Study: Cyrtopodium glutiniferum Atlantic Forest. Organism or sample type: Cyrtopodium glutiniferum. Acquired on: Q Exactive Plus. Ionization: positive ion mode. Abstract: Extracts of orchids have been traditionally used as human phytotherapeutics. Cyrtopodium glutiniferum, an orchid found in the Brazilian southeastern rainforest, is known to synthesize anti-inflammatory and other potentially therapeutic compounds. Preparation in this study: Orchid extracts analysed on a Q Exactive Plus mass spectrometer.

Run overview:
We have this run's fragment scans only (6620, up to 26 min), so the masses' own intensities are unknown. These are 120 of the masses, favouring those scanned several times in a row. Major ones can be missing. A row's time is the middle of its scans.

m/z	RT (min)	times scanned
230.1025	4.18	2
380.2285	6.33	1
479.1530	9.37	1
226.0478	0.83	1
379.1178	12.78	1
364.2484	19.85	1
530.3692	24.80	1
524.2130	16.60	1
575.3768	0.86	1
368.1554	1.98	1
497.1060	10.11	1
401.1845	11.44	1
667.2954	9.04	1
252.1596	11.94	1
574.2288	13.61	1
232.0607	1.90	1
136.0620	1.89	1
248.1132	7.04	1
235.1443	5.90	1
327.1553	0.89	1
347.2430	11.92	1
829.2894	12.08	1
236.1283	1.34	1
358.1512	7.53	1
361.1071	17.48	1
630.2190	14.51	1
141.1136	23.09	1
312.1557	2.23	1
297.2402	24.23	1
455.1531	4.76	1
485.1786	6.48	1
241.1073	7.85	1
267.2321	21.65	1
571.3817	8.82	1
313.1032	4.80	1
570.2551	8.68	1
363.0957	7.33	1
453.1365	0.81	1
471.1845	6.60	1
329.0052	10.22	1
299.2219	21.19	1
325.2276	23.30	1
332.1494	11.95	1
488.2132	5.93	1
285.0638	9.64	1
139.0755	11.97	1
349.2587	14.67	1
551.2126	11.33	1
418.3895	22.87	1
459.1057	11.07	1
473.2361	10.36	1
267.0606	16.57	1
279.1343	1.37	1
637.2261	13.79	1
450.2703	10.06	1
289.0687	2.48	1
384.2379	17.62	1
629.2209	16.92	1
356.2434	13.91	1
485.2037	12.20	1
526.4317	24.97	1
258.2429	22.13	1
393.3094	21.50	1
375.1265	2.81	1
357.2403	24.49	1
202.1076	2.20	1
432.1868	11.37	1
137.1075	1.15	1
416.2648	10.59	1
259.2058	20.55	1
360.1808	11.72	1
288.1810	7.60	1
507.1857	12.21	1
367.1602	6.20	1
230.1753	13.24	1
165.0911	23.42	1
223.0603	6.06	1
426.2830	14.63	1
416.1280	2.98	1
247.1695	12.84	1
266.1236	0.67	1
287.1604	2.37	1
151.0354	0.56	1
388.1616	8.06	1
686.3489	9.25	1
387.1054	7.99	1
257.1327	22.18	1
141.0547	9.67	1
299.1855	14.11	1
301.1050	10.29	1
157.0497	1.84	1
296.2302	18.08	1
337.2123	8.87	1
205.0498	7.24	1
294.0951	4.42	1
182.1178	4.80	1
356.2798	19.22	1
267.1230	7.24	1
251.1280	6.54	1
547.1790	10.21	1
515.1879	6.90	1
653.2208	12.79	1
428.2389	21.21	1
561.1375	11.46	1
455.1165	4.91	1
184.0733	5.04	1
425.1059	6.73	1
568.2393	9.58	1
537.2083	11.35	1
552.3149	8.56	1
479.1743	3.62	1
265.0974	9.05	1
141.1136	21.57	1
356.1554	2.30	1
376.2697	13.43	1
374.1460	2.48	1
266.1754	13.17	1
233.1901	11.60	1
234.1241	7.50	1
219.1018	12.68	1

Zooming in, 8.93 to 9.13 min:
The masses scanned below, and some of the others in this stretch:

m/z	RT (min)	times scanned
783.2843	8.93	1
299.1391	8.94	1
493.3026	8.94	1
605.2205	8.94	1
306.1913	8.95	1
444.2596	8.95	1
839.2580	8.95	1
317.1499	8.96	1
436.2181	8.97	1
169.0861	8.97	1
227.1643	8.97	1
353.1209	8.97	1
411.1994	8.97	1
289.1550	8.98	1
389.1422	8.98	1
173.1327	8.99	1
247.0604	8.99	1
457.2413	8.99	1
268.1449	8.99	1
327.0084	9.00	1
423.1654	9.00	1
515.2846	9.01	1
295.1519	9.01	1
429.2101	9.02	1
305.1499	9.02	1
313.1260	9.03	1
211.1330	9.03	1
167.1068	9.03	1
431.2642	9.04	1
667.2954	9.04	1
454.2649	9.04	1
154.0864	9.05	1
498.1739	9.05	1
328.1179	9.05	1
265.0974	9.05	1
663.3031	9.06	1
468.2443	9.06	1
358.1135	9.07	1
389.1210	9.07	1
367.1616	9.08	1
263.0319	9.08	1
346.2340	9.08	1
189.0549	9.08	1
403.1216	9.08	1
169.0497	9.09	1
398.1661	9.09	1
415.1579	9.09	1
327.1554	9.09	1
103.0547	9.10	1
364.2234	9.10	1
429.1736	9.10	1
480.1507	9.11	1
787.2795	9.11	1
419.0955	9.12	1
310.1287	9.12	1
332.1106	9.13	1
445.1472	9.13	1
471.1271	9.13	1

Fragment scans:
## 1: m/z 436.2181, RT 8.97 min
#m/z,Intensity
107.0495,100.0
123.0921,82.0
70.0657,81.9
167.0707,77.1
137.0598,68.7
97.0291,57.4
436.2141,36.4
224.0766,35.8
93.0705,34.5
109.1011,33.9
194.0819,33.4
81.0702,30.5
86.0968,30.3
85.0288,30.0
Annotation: By mass alone: 123.0921 C7H11N2+, 107.0495 C7H7O+, 97.0291 C5H5O2+, 93.0705 C7H9+, 86.0968 C5H12N+, 85.0288 C4H5O2+, 81.0702 C6H9+, 70.0657 C4H8N+. Often a marker: 86.0968 (leucine or isoleucine immonium), 70.0657 (proline immonium); isomers are possible.

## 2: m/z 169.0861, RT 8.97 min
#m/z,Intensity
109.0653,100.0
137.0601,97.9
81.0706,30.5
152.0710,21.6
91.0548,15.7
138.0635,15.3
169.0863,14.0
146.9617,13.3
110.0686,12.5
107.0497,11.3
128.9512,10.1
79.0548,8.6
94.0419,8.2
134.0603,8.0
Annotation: Ion C9H13O3+, likely [M+H]+ of C9H12O3; structure open.
Structure candidates for C9H12O3 [M+H]+, most likely first: 2,6-Dimethoxy-4-methylphenol, COc1cc(C)cc(OC)c1O: 0.11; methyl 6-methyl-2-oxocyclohex-3-ene-1-carboxylate, COC(=O)C1C(=O)C=CCC1C: 0.05; 4,5-Dimethoxy-2-methylphenol, COc1cc(C)c(O)cc1OC: 0.03; not listed: 0.81
Annotated peaks: m/z 79.0548 C6H7+ (C3H6O3 lost); m/z 81.0706 C6H9+ (C3H4O3 lost); m/z 91.0548 C7H7+ (C2H6O3 lost); m/z 107.0497 C7H7O+ (C2H6O2 lost); m/z 109.0653 C7H9O+ (C2H4O2 lost); m/z 137.0601 C8H9O2+ (CH4O lost); m/z 169.0863 precursor

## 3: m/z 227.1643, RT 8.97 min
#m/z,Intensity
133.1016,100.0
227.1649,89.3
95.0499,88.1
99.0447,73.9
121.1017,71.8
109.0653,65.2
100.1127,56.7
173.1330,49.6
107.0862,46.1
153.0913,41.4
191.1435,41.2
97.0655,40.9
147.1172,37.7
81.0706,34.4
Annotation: Composition C13H23O3+; not identified further.
Annotated peaks: m/z 81.0706 C6H9+ (C7H14O3 lost); m/z 95.0499 C6H7O+ (C7H16O2 lost); m/z 97.0655 C6H9O+ (C7H14O2 lost); m/z 99.0447 C5H7O2+ (C8H16O lost); m/z 107.0862 C8H11+ (C5H12O3 lost); m/z 109.0653 C7H9O+ (C6H14O2 lost); m/z 121.1017 C9H13+ (C4H10O3 lost); m/z 133.1016 C10H13+; m/z 147.1172 C11H15+; m/z 153.0913 C9H13O2+ (C4H10O lost); m/z 173.1330 C13H17+ (3 H2O lost); m/z 191.1435 C13H19O+ (2 H2O lost); m/z 227.1649 precursor

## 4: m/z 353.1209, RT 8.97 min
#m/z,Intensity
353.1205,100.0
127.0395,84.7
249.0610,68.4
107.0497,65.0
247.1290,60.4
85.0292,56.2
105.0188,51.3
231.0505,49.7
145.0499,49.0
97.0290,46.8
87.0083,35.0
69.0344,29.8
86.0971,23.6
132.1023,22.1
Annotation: By mass alone: 145.0499 C6H9O4+, 132.1023 C6H14NO2+, 127.0395 C6H7O3+, 107.0497 C7H7O+, 105.0188 C3H5O4+, 97.0290 C5H5O2+, 87.0083 C3H3O3+, 86.0971 C5H12N+, 85.0292 C4H5O2+. Often a marker: 86.0971 (leucine or isoleucine immonium); isomers are possible.

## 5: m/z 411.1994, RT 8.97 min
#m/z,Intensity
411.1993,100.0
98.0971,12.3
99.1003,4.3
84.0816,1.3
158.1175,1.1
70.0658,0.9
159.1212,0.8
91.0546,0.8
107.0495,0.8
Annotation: By mass alone: 107.0495 C7H7O+, 98.0971 C6H12N+, 91.0546 C7H7+, 84.0816 C5H10N+, 70.0658 C4H8N+.

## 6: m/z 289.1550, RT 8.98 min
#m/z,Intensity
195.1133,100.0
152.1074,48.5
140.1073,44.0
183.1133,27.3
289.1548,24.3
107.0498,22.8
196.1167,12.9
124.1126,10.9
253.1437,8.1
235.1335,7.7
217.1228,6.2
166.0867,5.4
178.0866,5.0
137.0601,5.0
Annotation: Ion C16H21N2O3+, likely [M+H]+ of C16H20N2O3; structure open.
Annotated peaks: m/z 107.0498 C7H7O+ (C9H14N2O2 lost); m/z 124.1126 C8H14N+ (C8H7NO3 lost); m/z 137.0601 C8H9O2+ (C8H12N2O lost); m/z 140.1073 C8H14NO+ (C8H7NO2 lost); m/z 152.1074 C9H14NO+ (C7H7NO2 lost); m/z 166.0867 C9H12NO2+ (C7H9NO lost); m/z 178.0866 C10H12NO2+ (C6H9NO lost); m/z 183.1133 C9H15N2O2+ (C7H6O lost); m/z 195.1133 C10H15N2O2+ (C6H6O lost); m/z 217.1228 C14H17O2+ (C2H4N2O lost); m/z 235.1335 C14H19O3+ (C2H2N2 lost); m/z 289.1548 precursor

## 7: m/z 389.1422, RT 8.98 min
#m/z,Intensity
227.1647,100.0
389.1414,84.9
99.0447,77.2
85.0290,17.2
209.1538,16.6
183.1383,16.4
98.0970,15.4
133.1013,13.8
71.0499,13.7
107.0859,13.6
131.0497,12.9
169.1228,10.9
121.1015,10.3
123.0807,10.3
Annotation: By mass alone: 169.1228 C10H17O2+, 133.1013 C10H13+, 123.0807 C8H11O+, 121.1015 C9H13+, 107.0859 C8H11+, 99.0447 C5H7O2+, 98.0970 C6H12N+, 85.0290 C4H5O2+.

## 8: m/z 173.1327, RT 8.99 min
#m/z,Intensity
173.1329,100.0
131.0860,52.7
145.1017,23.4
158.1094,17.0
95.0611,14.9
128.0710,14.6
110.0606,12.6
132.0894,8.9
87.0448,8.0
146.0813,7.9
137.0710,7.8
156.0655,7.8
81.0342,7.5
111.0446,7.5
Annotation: Composition C13H17+; not identified further.
Annotated peaks: m/z 131.0860 C10H11+ (C3H6 lost); m/z 145.1017 C11H13+ (C2H4 lost); m/z 158.1094 C12H14+•; m/z 173.1329 precursor

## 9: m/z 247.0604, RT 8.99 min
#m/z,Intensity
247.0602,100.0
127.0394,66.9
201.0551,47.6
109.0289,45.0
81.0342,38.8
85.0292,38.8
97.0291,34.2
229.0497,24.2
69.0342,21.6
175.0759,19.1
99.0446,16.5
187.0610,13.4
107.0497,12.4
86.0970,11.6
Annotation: Formula only (level 4): ion C13H11O5+; adduct uncertain.
Annotated peaks: m/z 69.0342 C4H5O+ (C9H6O4 lost); m/z 81.0342 C5H5O+ (C8H6O4 lost); m/z 85.0292 C4H5O2+ (C9H6O3 lost); m/z 97.0291 C5H5O2+ (C8H6O3 lost); m/z 99.0446 C5H7O2+ (C8H4O3 lost); m/z 107.0497 C7H7O+ (C6H4O4 lost); m/z 109.0289 C6H5O2+ (C7H6O3 lost); m/z 127.0394 C6H7O3+ (C7H4O2 lost); m/z 175.0759 C11H11O2+ (C2O3 lost); m/z 201.0551 C12H9O3+ (CH2O2 lost); m/z 229.0497 C13H9O4+ (H2O lost); m/z 247.0602 precursor

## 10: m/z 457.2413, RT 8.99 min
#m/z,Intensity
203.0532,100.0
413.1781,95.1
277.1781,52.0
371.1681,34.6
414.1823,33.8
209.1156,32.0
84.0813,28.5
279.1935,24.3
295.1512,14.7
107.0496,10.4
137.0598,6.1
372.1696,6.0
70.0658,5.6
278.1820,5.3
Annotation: Precursor loses C6H12O6 to 277.1781. By mass alone: 107.0496 C7H7O+, 84.0813 C5H10N+, 70.0658 C4H8N+. Often a marker: 84.0813 (lysine or pipecolate immonium); isomers are possible.

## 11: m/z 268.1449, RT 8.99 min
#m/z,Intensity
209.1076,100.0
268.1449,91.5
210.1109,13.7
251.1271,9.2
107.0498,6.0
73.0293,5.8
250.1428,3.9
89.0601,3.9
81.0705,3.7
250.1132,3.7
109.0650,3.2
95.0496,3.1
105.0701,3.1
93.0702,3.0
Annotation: Candidate ion formulas, none certain: C16H18N3O+ 0.55. The first would be C16H17N3O as [M+H]+. Assuming C16H18N3O+: fragments: 209.1076 C14H13N2+, 107.0498 C7H7O+.

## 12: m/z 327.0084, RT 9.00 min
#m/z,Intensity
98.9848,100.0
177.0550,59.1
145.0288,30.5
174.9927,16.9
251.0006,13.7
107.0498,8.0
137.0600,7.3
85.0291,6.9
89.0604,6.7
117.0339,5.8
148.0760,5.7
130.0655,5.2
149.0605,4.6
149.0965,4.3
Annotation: Ion C9H19Cl3O4P+, likely [M+H]+ of C9H18Cl3O4P; structure open.

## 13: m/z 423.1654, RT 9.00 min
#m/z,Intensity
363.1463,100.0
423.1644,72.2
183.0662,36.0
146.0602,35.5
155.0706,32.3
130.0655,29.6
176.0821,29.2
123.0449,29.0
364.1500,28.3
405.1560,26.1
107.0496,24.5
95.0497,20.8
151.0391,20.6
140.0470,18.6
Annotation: Precursor loses H2O to 405.1560, C2H4O2 to 363.1463. By mass alone: 155.0706 C8H11O3+, 130.0655 C9H8N+, 123.0449 C7H7O2+, 107.0496 C7H7O+, 95.0497 C6H7O+. Often a marker: 130.0655 (indole methylene); isomers are possible.

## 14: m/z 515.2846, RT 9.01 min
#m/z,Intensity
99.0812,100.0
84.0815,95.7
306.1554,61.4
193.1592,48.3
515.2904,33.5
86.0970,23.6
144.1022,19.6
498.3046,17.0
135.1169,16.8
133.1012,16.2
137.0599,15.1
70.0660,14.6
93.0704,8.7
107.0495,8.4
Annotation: Ion C25H40N4NaO6+, likely [M+Na]+ of C25H40N4O6; structure open. This scan alone may not settle the call.
Annotated peaks: m/z 70.0660 C4H8N+; m/z 84.0815 C5H10N+; m/z 86.0970 C5H12N+; m/z 93.0704 C7H9+; m/z 99.0812 C6H11O+; m/z 107.0495 C7H7O+; m/z 133.1012 C10H13+; m/z 135.1169 C10H15+; m/z 137.0599 C8H9O2+; m/z 144.1022 C7H14NO2+; m/z 193.1592 C13H21O+; m/z 515.2904 precursor

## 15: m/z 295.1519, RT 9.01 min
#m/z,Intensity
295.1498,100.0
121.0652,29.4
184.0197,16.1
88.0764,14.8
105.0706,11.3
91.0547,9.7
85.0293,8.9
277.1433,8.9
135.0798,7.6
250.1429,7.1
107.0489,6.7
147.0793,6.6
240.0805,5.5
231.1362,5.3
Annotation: Precursor loses H2O to 277.1433, CH2O2 + H2O to 231.1362. By mass alone: 105.0706 C8H9+, 91.0547 C7H7+, 88.0764 C4H10NO+. Often a marker: 91.0547 (benzyl or tropylium); isomers are possible.

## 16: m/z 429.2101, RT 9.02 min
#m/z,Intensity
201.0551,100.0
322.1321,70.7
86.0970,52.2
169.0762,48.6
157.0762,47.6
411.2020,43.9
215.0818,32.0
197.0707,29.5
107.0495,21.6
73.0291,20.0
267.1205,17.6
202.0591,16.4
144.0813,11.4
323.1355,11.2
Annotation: Precursor loses H2O to 411.2020. By mass alone: 144.0813 C10H10N+, 107.0495 C7H7O+, 86.0970 C5H12N+, 73.0291 C3H5O2+. Often a marker: 86.0970 (leucine or isoleucine immonium); isomers are possible.

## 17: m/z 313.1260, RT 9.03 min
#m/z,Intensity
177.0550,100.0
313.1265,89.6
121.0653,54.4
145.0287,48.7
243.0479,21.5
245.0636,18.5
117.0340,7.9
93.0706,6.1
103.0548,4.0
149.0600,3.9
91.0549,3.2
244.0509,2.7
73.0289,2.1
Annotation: Ion C13H22NaO7+, likely [M+Na]+ of C13H22O7; structure open. Another ion of the same compound would help confirm this.
Annotated peaks: m/z 93.0706 C7H9+; m/z 103.0548 C8H7+; m/z 117.0340 C8H5O+; m/z 121.0653 C8H9O+; m/z 145.0287 C9H5O2+; m/z 177.0550 C10H9O3+; m/z 243.0479 C8H12NaO7+ (C5H10 lost); m/z 245.0636 C8H14NaO7+ (C5H8 lost); m/z 313.1265 precursor

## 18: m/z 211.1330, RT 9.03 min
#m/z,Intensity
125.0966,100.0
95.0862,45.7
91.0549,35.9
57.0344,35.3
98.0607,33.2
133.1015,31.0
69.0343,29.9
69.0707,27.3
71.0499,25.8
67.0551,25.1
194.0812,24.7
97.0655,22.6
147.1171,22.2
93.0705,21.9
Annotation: Ion C12H19O3+, likely [M+H]+ of C12H18O3; structure open.
Annotated peaks: m/z 57.0344 C3H5O+ (C9H14O2 lost); m/z 67.0551 C5H7+ (C7H12O3 lost); m/z 69.0343 C4H5O+ (C8H14O2 lost); m/z 69.0707 C5H9+ (C7H10O3 lost); m/z 71.0499 C4H7O+ (C8H12O2 lost); m/z 91.0549 C7H7+ (C5H12O3 lost); m/z 93.0705 C7H9+ (C5H10O3 lost); m/z 95.0862 C7H11+ (C5H8O3 lost); m/z 97.0655 C6H9O+ (C6H10O2 lost); m/z 125.0966 C8H13O+ (C4H6O2 lost); m/z 133.1015 C10H13+ (C2H6O3 lost); m/z 147.1171 C11H15+ (CH2O2 + H2O lost)

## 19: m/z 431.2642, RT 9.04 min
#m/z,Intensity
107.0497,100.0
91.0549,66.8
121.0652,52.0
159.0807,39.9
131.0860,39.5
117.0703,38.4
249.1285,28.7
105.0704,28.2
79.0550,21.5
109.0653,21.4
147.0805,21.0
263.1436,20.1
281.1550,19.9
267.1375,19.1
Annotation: By mass alone: 159.0807 C11H11O+, 131.0860 C10H11+, 121.0652 C8H9O+, 117.0703 C9H9+, 109.0653 C7H9O+, 107.0497 C7H7O+, 105.0704 C8H9+, 91.0549 C7H7+, 79.0550 C6H7+. Often a marker: 91.0549 (benzyl or tropylium); isomers are possible.

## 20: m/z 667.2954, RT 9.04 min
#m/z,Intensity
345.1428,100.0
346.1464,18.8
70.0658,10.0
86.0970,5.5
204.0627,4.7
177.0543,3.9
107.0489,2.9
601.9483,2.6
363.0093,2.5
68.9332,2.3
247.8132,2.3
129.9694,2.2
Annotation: Tentative composition C32H44N4NaO10+.
Annotated peaks: m/z 70.0658 C4H8N+; m/z 86.0970 C5H12N+; m/z 204.0627 C6H10N3O5+

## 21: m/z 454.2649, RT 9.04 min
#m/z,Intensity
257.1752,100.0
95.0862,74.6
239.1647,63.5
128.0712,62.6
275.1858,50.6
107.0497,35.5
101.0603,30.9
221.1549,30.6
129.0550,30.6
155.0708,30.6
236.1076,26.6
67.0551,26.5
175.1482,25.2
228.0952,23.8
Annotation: Tentative composition C20H40NO10+.
Annotated peaks: m/z 67.0551 C5H7+; m/z 95.0862 C7H11+; m/z 101.0603 C5H9O2+; m/z 107.0497 C7H7O+; m/z 129.0550 C6H9O3+; m/z 155.0708 C8H11O3+; m/z 175.1482 C13H19+; m/z 221.1549 C14H21O2+; m/z 228.0952 C18H12+•; m/z 236.1076 C16H14NO+; m/z 239.1647 C14H23O3+; m/z 257.1752 C14H25O4+ (C6H15NO6 lost); m/z 275.1858 C14H27O5+ (C6H13NO5 lost)

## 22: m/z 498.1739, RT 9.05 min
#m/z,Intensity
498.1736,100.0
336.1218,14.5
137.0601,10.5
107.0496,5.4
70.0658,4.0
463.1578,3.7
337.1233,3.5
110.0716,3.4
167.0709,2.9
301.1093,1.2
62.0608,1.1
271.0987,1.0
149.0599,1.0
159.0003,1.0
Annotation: Ion C24H29NNaO9+, likely [M+Na]+ of C24H29NO9; structure open. Class: Organooxygen compounds. Another ion of the same compound would help confirm this.
Annotated peaks: m/z 62.0608 C2H8NO+; m/z 70.0658 C4H8N+; m/z 107.0496 C7H7O+; m/z 137.0601 C8H9O2+; m/z 149.0599 C9H9O2+; m/z 167.0709 C9H11O3+; m/z 301.1093 C17H17O5+ (C7H12NNaO4 lost); m/z 336.1218 C18H19NNaO4+ (C6H10O5 lost); m/z 498.1736 precursor

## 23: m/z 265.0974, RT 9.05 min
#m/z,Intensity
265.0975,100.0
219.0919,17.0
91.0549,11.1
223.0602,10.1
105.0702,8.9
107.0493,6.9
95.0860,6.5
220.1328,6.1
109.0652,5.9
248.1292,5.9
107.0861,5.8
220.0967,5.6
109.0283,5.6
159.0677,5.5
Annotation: Tentative composition C16H13N2O2+.

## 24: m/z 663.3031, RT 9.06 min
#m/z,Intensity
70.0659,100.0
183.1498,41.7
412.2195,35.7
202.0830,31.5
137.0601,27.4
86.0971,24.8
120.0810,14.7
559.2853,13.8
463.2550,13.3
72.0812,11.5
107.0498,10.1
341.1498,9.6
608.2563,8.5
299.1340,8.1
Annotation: By mass alone: 120.0810 C8H10N+, 107.0498 C7H7O+, 86.0971 C5H12N+, 72.0812 C4H10N+, 70.0659 C4H8N+. Often a marker: 86.0971 (leucine or isoleucine immonium), 70.0659 (proline immonium); isomers are possible.

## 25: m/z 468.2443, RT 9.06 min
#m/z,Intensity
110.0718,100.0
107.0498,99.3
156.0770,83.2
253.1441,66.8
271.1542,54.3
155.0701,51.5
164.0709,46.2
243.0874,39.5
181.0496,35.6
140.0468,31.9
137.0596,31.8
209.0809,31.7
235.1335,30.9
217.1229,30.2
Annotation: Composition C20H38NO11+; not identified further.
Annotated peaks: m/z 107.0498 C7H7O+; m/z 137.0596 C8H9O2+; m/z 140.0468 C7H8O3+•; m/z 155.0701 C8H11O3+; m/z 164.0709 C9H10NO2+; m/z 181.0496 C9H9O4+; m/z 209.0809 C11H13O4+; m/z 217.1229 C14H17O2+; m/z 235.1335 C14H19O3+; m/z 243.0874 C11H15O6+; m/z 253.1441 C14H21O4+; m/z 271.1542 C14H23O5+ (C6H15NO6 lost)

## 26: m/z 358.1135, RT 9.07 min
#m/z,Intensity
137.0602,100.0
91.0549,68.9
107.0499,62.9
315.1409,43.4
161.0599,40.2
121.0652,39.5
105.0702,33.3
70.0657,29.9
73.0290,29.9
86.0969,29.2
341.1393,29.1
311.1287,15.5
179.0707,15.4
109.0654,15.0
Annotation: Composition C15H20NO9+; not identified further. This scan alone may not settle the call.
Annotated peaks: m/z 73.0290 C3H5O2+; m/z 91.0549 C7H7+; m/z 105.0702 C8H9+; m/z 107.0499 C7H7O+; m/z 109.0654 C7H9O+; m/z 121.0652 C8H9O+; m/z 137.0602 C8H9O2+; m/z 161.0599 C10H9O2+ (C5H11NO7 lost); m/z 179.0707 C10H11O3+ (C5H9NO6 lost)

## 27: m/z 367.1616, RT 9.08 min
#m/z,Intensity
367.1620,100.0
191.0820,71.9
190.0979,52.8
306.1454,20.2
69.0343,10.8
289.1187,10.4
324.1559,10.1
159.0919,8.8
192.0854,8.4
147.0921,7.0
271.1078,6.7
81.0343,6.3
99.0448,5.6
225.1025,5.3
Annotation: Ion C16H23N4O6+, likely [M+H]+ of C16H22N4O6; structure open.
Annotated peaks: m/z 69.0343 C4H5O+; m/z 81.0343 C5H5O+; m/z 99.0448 C5H7O2+; m/z 147.0921 C9H11N2+; m/z 159.0919 C10H11N2+; m/z 190.0979 C10H12N3O+ (C6H11NO5 lost); m/z 191.0820 C10H11N2O2+ (C6H12N2O4 lost); m/z 225.1025 C14H13N2O+; m/z 271.1078 C15H15N2O3+; m/z 289.1187 C15H17N2O4+ (CH6N2O2 lost); m/z 306.1454 C15H20N3O4+ (CH3NO2 lost); m/z 324.1559 C15H22N3O5+ (HNCO lost); m/z 367.1620 precursor

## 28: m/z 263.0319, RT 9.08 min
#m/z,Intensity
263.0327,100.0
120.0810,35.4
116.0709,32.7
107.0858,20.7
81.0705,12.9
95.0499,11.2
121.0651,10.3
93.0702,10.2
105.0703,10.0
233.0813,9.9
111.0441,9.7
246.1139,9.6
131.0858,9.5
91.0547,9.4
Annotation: By mass alone: 121.0651 C8H9O+, 116.0709 C5H10NO2+, 111.0441 C6H7O2+, 107.0858 C8H11+, 105.0703 C8H9+, 95.0499 C6H7O+, 93.0702 C7H9+, 91.0547 C7H7+, 81.0705 C6H9+. Often a marker: 91.0547 (benzyl or tropylium); isomers are possible.

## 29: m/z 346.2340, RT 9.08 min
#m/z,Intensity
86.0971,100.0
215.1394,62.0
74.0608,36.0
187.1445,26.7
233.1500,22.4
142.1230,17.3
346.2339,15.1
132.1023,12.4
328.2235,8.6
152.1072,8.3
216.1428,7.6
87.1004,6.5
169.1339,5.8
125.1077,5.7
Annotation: Ion C16H32N3O5+, likely [M+H]+ of C16H31N3O5; structure open.
Structure candidates for C16H31N3O5 [M+H]+, most likely first: Thr-Ile-Ile, CCC(C)C(NC(=O)C(NC(=O)C(N)C(C)O)C(C)CC)C(=O)O: 0.13; Thr-Ile-Leu, CCC(C)C(NC(=O)C(N)C(C)O)C(=O)NC(CC(C)C)C(=O)O: 0.07; Thr-Leu-Ile, CCC(C)C(NC(=O)C(CC(C)C)NC(=O)C(N)C(C)O)C(=O)O: 0.05; not listed: 0.75
Annotated peaks: m/z 74.0608 C3H8NO+; m/z 86.0971 C5H12N+; m/z 125.1077 C7H13N2+; m/z 132.1023 C6H14NO2+; m/z 142.1230 C8H16NO+; m/z 152.1072 C9H14NO+ (C7H18N2O4 lost); m/z 169.1339 C9H17N2O+ (C7H15NO4 lost); m/z 187.1445 C9H19N2O2+ (C7H13NO3 lost); m/z 215.1394 C10H19N2O3+ (C6H13NO2 lost); m/z 233.1500 C10H21N2O4+ (C6H11NO lost); m/z 328.2235 C16H30N3O4+ (H2O lost); m/z 346.2339 precursor

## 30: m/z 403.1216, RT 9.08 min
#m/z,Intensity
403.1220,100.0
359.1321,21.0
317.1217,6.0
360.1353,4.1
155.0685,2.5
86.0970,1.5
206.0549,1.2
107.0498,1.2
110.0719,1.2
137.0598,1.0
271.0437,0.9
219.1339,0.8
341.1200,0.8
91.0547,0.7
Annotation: Ion C15H24NaO11+, likely [M+Na]+ of C15H24O11; structure open.
Annotated peaks: m/z 107.0498 C7H7O+; m/z 137.0598 C8H9O2+; m/z 155.0685 C6H12NaO3+; m/z 271.0437 C9H12NaO8+ (C6H12O3 lost); m/z 317.1217 C12H22NaO8+ (C3H2O3 lost); m/z 359.1321 C14H24NaO9+ (CO2 lost); m/z 403.1220 precursor

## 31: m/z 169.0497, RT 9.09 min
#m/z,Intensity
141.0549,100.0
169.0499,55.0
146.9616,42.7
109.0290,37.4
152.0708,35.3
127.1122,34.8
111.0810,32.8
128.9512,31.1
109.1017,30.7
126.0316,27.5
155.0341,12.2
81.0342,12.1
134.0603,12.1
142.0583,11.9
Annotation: Ion C8H9O4+, likely [M+H]+ of C8H8O4; structure open.

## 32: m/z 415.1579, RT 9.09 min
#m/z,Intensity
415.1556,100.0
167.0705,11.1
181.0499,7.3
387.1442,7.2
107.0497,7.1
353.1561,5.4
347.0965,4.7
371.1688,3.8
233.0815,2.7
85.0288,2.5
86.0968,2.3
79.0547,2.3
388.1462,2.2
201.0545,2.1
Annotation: Precursor loses CO2 to 371.1688, C5H8 to 347.0965. By mass alone: 107.0497 C7H7O+, 86.0968 C5H12N+, 85.0288 C4H5O2+, 79.0547 C6H7+. Often a marker: 86.0968 (leucine or isoleucine immonium); isomers are possible.

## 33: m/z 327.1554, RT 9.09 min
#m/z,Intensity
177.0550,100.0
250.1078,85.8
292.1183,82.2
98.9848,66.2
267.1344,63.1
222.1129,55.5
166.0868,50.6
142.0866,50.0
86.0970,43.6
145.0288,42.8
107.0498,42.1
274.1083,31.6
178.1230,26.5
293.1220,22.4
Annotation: Tentative composition C15H23N2O6+.
Annotated peaks: m/z 86.0970 C5H12N+; m/z 107.0498 C7H7O+; m/z 142.0866 C7H12NO2+ (C8H11NO4 lost); m/z 145.0288 C9H5O2+; m/z 166.0868 C9H12NO2+ (C6H11NO4 lost); m/z 177.0550 C10H9O3+ (C5H14N2O3 lost); m/z 178.1230 C11H16NO+ (C4H7NO5 lost); m/z 222.1129 C12H16NO3+ (C3H7NO3 lost); m/z 250.1078 C13H16NO4+ (C2H7NO2 lost); m/z 267.1344 C13H19N2O4+ (C2H4O2 lost); m/z 274.1083 C15H16NO4+ (2 H2O + NH3 lost); m/z 292.1183 C15H18NO5+ (H2O + NH3 lost)

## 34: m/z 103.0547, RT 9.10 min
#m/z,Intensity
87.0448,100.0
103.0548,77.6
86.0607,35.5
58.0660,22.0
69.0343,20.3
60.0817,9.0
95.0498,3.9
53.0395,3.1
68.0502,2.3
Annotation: Composition C8H7+; not identified further. Possibly formed in the source. Much of the strong signal is not assigned to this ion.

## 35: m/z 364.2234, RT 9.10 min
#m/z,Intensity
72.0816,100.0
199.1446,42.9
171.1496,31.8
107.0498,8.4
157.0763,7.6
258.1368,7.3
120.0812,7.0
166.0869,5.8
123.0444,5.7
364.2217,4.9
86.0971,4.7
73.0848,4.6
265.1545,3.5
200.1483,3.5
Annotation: [M+H]+ of C19H29N3O4; probably Val-Val-Phe, CC(C)C(N)C(=O)NC(C(=O)NC(Cc1ccccc1)C(=O)O)C(C)C or a near isomer.
Annotated peaks: m/z 72.0816 C4H10N+; m/z 86.0971 C5H12N+; m/z 107.0498 C7H7O+; m/z 120.0812 C8H10N+; m/z 123.0444 C7H7O2+; m/z 157.0763 C10H9N2+; m/z 166.0869 C9H12NO2+ (C10H18N2O2 lost); m/z 171.1496 C9H19N2O+ (C10H11NO3 lost); m/z 199.1446 C10H19N2O2+ (C9H11NO2 lost); m/z 364.2217 precursor

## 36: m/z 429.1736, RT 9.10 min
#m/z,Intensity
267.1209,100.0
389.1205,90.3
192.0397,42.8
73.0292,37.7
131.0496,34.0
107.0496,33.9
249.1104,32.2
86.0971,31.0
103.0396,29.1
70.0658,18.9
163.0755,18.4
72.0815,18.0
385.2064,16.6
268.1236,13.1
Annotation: Precursor loses C6H10O5 to 267.1209, C6H12O6 to 249.1104. By mass alone: 107.0496 C7H7O+, 103.0396 C4H7O3+, 86.0971 C5H12N+, 72.0815 C4H10N+, 70.0658 C4H8N+. Often a marker: 86.0971 (leucine or isoleucine immonium), 70.0658 (proline immonium); isomers are possible.

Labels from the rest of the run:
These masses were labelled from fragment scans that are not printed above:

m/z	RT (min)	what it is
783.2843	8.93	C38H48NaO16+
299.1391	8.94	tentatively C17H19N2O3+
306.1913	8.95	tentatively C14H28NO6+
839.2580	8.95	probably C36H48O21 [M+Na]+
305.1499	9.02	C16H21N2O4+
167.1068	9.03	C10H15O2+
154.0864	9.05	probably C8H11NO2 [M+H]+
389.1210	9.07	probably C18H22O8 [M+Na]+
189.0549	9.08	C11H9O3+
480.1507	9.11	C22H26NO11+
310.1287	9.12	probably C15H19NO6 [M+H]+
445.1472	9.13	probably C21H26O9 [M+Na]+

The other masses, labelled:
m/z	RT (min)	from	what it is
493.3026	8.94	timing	probably [M+H]+ of the molecule that gives 515.2846 (C25H40N4O6)
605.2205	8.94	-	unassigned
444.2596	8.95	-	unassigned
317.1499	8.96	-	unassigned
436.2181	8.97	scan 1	unassigned
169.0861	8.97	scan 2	probably C9H12O3 [M+H]+
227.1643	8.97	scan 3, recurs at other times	C13H23O3+ (perhaps background, or a peak's tail)
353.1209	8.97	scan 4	unassigned
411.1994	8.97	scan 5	unassigned
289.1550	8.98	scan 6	probably C16H20N2O3 [M+H]+
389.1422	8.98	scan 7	unassigned
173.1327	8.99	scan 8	C13H17+
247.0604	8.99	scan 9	C13H11O5+
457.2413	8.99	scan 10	unassigned
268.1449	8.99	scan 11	unassigned
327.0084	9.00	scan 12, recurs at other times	probably C9H18Cl3O4P [M+H]+ (perhaps background, or a peak's tail)
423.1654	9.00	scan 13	unassigned
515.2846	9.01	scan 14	probably C25H40N4O6 [M+Na]+
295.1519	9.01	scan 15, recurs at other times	unassigned (perhaps background, or a peak's tail)
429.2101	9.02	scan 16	unassigned
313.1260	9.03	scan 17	probably C13H22O7 [M+Na]+
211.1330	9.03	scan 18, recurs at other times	probably C12H18O3 [M+H]+ (perhaps background, or a peak's tail)
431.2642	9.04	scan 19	unassigned
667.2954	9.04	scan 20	tentatively C32H44N4NaO10+
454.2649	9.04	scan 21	tentatively C20H40NO10+
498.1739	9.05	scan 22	probably C24H29NO9 [M+Na]+
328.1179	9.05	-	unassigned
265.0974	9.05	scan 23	tentatively C16H13N2O2+
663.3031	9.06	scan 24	unassigned
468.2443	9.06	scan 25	C20H38NO11+
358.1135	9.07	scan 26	probably C15H20NO9+
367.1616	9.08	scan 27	probably C16H22N4O6 [M+H]+
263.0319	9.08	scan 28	unassigned
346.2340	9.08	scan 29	probably C16H31N3O5 [M+H]+
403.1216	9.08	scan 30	probably C15H24O11 [M+Na]+
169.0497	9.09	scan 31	probably C8H8O4 [M+H]+
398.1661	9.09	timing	probably [M+NH4]+ of the molecule that gives 403.1216 (C15H24O11)
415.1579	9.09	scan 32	unassigned
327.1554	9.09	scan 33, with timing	probably [M+NH4]+ of the molecule that gives 310.1287 (C15H19NO6)
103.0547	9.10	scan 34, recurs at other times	probably C8H7+ (the spectrum may be mixed) (perhaps background, or a peak's tail)
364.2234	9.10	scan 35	likely Val-Val-Phe or an isomer, C19H29N3O4 [M+H]+
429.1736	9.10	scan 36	unassigned
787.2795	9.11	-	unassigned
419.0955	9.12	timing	probably [M+K]+ of the molecule that gives 403.1216 (C15H24O11)
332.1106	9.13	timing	probably [M+Na]+ of the molecule that gives 310.1287 (C15H19NO6)
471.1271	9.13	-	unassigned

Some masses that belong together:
- At 9.01 min, 2 masses probably come from one molecule, C25H40N4O6: 515.2846 [M+Na]+ and 493.3026 [M+H]+.
- At 9.08 min, 3 masses probably come from one molecule, C15H24O11: 403.1216 [M+Na]+, 398.1661 [M+NH4]+ and 419.0955 [M+K]+.
- At 9.12 min, 3 masses probably come from one molecule, C15H19NO6: 310.1287 [M+H]+, 332.1106 [M+Na]+ and 327.1554 [M+NH4]+.